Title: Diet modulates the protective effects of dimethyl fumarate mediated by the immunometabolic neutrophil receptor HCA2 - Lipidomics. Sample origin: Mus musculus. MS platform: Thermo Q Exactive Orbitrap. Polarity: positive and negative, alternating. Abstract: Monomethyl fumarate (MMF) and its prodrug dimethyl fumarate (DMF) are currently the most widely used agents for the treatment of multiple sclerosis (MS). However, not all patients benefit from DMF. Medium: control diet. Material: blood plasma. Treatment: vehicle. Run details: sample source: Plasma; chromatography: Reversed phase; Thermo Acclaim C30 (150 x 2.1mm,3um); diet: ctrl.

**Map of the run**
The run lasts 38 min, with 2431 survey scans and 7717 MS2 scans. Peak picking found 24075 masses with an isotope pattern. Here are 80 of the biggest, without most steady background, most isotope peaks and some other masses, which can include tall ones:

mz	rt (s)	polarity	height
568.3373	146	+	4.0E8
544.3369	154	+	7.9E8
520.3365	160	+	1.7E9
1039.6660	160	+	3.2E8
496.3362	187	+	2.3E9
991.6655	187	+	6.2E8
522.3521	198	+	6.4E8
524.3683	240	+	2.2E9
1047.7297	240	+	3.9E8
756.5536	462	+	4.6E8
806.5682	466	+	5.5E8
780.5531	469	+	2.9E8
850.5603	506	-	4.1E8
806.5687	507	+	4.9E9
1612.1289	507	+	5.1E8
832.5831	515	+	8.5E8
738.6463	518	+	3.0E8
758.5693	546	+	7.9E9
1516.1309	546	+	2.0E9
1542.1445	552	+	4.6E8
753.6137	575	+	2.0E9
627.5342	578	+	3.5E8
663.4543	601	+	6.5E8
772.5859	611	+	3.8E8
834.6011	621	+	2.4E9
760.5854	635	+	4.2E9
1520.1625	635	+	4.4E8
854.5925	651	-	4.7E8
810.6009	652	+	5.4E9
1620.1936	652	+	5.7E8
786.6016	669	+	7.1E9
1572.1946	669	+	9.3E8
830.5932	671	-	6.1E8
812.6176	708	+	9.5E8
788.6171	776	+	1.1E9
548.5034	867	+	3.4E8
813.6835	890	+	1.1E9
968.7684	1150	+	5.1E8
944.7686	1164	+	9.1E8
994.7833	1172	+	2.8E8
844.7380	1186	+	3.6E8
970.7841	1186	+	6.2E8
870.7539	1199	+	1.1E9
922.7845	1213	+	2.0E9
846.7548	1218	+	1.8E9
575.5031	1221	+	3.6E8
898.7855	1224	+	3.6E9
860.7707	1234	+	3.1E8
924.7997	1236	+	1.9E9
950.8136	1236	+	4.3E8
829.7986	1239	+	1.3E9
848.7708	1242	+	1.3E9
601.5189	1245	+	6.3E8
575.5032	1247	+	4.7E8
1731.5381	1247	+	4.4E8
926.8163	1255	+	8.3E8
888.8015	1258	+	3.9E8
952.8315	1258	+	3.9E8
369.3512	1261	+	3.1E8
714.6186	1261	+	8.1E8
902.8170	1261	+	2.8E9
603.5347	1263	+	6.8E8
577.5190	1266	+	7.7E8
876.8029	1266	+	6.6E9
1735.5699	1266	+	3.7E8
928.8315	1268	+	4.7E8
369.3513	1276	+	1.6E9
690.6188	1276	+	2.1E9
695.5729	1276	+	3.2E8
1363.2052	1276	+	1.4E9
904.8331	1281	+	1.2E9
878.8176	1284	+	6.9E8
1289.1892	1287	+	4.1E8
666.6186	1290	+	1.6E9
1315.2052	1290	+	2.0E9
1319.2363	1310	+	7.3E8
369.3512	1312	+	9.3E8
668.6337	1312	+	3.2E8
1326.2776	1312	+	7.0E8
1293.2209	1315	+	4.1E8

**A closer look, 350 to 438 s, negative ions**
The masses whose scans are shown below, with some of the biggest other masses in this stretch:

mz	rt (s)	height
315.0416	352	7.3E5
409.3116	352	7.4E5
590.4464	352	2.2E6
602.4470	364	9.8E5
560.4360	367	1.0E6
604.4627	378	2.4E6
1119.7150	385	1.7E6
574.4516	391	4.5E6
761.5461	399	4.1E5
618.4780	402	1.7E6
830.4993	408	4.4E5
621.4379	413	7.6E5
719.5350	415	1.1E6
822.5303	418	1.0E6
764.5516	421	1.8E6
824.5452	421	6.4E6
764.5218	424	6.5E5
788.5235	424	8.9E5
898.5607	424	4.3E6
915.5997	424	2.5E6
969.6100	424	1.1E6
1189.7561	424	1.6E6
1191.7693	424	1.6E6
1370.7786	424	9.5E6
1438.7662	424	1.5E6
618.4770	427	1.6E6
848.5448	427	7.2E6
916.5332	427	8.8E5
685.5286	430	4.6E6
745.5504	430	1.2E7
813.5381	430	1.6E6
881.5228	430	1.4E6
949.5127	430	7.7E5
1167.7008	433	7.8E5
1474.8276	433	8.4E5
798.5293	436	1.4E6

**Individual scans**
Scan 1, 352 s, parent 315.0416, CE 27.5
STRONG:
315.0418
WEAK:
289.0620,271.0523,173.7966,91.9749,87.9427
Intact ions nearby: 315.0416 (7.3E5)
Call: Ion C18H7N2O4-, likely [M-H]- of C18H8N2O4; structure open. This scan alone may not settle the call.

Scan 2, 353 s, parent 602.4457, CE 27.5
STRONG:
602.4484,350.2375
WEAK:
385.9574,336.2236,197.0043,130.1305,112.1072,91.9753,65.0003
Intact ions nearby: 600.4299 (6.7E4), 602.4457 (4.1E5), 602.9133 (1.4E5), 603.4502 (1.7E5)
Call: Ion C33H64NO6S-, likely [M-H]- of C33H65NO6S; structure open.
Peak assignments: 602.4484 C33H64NO6S- precursor | 350.2375 C17H36NO4S- | 336.2236 C16H34NO4S-

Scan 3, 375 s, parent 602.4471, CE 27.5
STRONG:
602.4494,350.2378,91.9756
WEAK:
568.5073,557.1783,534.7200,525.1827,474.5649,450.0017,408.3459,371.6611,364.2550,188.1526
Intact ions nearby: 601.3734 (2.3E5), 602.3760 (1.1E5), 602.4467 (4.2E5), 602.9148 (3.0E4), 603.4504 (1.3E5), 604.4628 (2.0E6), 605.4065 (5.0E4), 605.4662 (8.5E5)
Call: Ion C33H64NO6S-, likely [M-H]- of C33H65NO6S; structure open. This scan alone may not settle the call.
Peak assignments: 602.4494 C33H64NO6S- precursor | 364.2550 C18H38NO4S- | 350.2378 C17H36NO4S-

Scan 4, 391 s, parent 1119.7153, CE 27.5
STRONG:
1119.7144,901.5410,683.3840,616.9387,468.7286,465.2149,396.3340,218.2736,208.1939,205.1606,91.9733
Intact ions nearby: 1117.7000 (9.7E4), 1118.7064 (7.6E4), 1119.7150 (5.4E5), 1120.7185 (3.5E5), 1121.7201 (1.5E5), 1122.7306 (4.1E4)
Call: Ion formula probably C69H99O12-.

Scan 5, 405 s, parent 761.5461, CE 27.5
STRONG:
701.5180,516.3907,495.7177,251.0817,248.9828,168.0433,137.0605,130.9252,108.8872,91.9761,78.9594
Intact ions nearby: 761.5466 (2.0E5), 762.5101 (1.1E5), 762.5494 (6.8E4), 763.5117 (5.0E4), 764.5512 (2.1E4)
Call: Ion formula probably C40H78N2O9P-.
Peak assignments: 701.5180 C39H74O8P- | 248.9828 C7H6O8P- | 168.0433 C4H11NO4P- | 137.0605 C8H9O2- | 78.9594 O3P-

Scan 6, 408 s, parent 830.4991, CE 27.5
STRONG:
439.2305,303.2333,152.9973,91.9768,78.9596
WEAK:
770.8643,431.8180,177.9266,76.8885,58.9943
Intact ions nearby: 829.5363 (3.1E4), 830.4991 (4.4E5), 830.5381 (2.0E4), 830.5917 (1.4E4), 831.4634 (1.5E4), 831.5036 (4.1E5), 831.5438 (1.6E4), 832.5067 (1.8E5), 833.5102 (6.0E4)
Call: Ion C46H73NO10P-, likely [M-H]- of C46H74NO10P; structure open.
Peak assignments: 303.2333 C20H31O2- | 152.9973 C3H6O5P- | 78.9596 O3P-

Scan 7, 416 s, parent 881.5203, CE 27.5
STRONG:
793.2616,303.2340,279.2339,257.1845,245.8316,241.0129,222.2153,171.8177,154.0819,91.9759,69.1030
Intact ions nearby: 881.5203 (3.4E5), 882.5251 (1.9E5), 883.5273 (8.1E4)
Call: Lipid: PI 18:2_20:4 (C47H79O13P, [M-H]-). Double-bond positions are not determined.
Peak assignments: 303.2340 C20H31O2- | 279.2339 C18H31O2- | 241.0129 C6H10O8P-

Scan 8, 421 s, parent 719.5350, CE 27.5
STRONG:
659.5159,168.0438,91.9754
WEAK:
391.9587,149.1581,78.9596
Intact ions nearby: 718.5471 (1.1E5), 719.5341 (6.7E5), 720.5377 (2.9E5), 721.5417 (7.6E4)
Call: SM 32:1;O2, C37H75N2O6P, [M+HCOO]-; sphingomyelin by its class-specific fragments.
Peak assignments: 659.5159 C36H72N2O6P- | 168.0438 C4H11NO4P- | 78.9596 O3P-

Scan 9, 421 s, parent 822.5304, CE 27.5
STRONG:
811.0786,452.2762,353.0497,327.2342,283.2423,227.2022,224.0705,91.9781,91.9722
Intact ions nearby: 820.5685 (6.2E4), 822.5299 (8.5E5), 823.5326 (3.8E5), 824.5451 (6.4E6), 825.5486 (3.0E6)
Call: Ion C45H77NO10P-, likely [M+HCOO]- of C44H76NO8P; structure open.
Peak assignments: 283.2423 C21H31- | 227.2022 C14H27O2- | 224.0705 C7H15NO5P-

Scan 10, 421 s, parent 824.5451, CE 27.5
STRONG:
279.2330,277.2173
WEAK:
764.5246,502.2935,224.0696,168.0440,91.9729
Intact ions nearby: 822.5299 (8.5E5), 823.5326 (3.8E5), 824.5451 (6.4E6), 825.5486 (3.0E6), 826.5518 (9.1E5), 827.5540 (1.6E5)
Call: Lipid: PC 18:2_18:3 (C44H78NO8P, [M+HCOO]-). Chain lengths come from the fragments; sn-positions and double-bond positions are open.
Peak assignments: 279.2330 C18H31O2- | 277.2173 C18H29O2-

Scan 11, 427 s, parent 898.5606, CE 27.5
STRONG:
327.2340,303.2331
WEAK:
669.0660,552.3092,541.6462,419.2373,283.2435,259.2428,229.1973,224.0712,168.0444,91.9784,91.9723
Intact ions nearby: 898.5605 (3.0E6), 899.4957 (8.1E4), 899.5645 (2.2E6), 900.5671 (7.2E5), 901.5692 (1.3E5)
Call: Ion C51H81NO10P-, likely [M+HCOO]- of C50H80NO8P; structure open.
Peak assignments: 552.3092 C29H47NO7P- | 303.2331 C20H31O2- | 283.2435 C21H31- | 259.2428 C19H31- | 168.0444 C4H11NO4P-

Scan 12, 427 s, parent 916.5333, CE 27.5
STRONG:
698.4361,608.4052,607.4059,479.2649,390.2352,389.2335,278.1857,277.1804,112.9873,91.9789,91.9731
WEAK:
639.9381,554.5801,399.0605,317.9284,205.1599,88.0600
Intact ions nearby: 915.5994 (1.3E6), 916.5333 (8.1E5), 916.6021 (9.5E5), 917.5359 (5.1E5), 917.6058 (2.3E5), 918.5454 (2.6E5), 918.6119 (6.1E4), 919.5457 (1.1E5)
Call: Ion formula C48H80NNaO12P-; adduct and structure open. This ion alone may not settle the call.
Peak assignments: 698.4361 C35H66NNaO9P- | 205.1599 C14H21O-

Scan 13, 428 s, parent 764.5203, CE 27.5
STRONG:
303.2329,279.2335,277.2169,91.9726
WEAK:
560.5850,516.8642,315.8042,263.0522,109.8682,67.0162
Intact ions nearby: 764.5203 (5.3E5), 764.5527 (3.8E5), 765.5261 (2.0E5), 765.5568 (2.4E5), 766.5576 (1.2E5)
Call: Ion C43H75NO8P-, likely [M-H]- of C43H76NO8P; structure open.
Peak assignments: 303.2329 C20H31O2- | 279.2335 C18H31O2- | 277.2169 C18H29O2-

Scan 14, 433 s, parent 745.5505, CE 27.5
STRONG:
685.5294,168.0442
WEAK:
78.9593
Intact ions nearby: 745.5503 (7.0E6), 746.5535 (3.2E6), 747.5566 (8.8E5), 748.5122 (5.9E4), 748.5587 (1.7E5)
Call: [M+HCOO]- of SM 34:2;O2, C39H77N2O6P.
Peak assignments: 685.5294 C38H74N2O6P- | 168.0442 C4H11NO4P- | 78.9593 O3P-

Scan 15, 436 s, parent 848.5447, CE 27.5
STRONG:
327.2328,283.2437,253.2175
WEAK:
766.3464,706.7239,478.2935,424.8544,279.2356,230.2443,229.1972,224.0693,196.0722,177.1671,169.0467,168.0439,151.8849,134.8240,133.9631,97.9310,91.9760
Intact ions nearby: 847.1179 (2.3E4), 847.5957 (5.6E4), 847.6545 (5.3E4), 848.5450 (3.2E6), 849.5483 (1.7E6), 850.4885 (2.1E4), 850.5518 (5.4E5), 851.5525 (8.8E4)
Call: Ion C47H79NO10P-, likely [M+HCOO]- of C46H78NO8P; structure open.
Peak assignments: 478.2935 C23H45NO7P- | 283.2437 C21H31- | 279.2356 C18H31O2- | 253.2175 C16H29O2- | 229.1972 C17H25- | 224.0693 C7H15NO5P- | 168.0439 C4H11NO4P-

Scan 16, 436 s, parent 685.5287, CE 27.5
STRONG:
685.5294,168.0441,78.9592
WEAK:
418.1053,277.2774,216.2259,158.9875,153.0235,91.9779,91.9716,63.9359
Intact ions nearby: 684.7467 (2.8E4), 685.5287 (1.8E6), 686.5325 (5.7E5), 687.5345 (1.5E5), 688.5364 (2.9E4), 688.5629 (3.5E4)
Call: Elutes with scan 14, which has this ion among its fragments, so it may be a piece formed before the scan. Without that clue: [M-H]- of SM 33:2;O2, C38H75N2O6P.
Peak assignments: 685.5294 C38H74N2O6P- precursor | 168.0441 C4H11NO4P- | 78.9592 O3P-

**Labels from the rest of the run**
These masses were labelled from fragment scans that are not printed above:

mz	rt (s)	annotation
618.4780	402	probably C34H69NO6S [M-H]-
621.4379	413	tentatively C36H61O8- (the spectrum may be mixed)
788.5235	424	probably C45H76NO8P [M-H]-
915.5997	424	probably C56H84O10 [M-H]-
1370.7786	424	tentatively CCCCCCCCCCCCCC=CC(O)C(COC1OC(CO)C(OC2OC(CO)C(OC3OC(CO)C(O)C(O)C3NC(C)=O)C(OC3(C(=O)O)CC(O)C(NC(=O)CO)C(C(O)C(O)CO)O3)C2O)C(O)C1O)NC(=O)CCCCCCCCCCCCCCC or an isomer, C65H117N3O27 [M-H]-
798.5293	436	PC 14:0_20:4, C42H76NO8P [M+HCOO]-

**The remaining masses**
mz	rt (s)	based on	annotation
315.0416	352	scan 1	probably C18H8N2O4 [M-H]-
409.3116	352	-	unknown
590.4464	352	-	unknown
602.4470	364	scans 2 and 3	probably C33H65NO6S [M-H]-
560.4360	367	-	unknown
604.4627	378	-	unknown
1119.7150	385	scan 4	tentatively C69H99O12-
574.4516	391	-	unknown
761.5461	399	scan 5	tentatively C40H78N2O9P-
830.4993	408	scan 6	probably C46H74NO10P [M-H]-
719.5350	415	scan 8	SM 32:1;O2, C37H75N2O6P [M+HCOO]-
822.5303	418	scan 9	probably C44H76NO8P [M+HCOO]-
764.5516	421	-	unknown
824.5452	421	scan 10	PC 18:2_18:3, C44H78NO8P [M+HCOO]-
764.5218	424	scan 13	probably C43H76NO8P [M-H]-
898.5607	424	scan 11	probably C50H80NO8P [M+HCOO]-
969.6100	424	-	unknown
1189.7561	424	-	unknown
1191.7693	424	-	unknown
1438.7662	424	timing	probably [M-H+HCOONa]- of the molecule that gives 1370.7786 (C65H117N3O27)
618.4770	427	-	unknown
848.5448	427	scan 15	probably C46H78NO8P [M+HCOO]-
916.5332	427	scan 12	probably C48H80NNaO12P-
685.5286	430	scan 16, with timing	SM 33:2;O2, C38H75N2O6P [M-H]-, though it may just be an in-source fragment of the molecule that gives 745.5504 (SM 34:2;O2)
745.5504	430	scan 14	SM 34:2;O2, C39H77N2O6P [M+HCOO]-
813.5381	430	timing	probably [M+HCOO+HCOONa]- of the molecule that gives 745.5504 (SM 34:2;O2)
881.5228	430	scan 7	PI 18:2_20:4, C47H79O13P [M-H]-
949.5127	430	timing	probably [M-H+HCOONa]- of the molecule that gives 881.5228 (PI 18:2_20:4)
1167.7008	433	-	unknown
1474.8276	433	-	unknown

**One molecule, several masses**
- At 424 s, 2 masses probably come from one molecule, tentatively CCCCCCCCCCCCCC=CC(O)C(COC1OC(CO)C(OC2OC(CO)C(OC3OC(CO)C(O)C(O)C3NC(C)=O)C(OC3(C(=O)O)CC(O)C(NC(=O)CO)C(C(O)C(O)CO)O3)C2O)C(O)C1O)NC(=O)CCCCCCCCCCCCCCC or an isomer (C65H117N3O27): 1370.7786 [M-H]- and 1438.7662 [M-H+HCOONa]-.
- At 430 s, 2 masses probably come from one molecule, SM 34:2;O2 (C39H77N2O6P): 745.5504 [M+HCOO]- and 813.5381 [M+HCOO+HCOONa]-.
- At 430 s, 2 masses probably come from one molecule, PI 18:2_20:4 (C47H79O13P): 881.5228 [M-H]- and 949.5127 [M-H+HCOONa]-.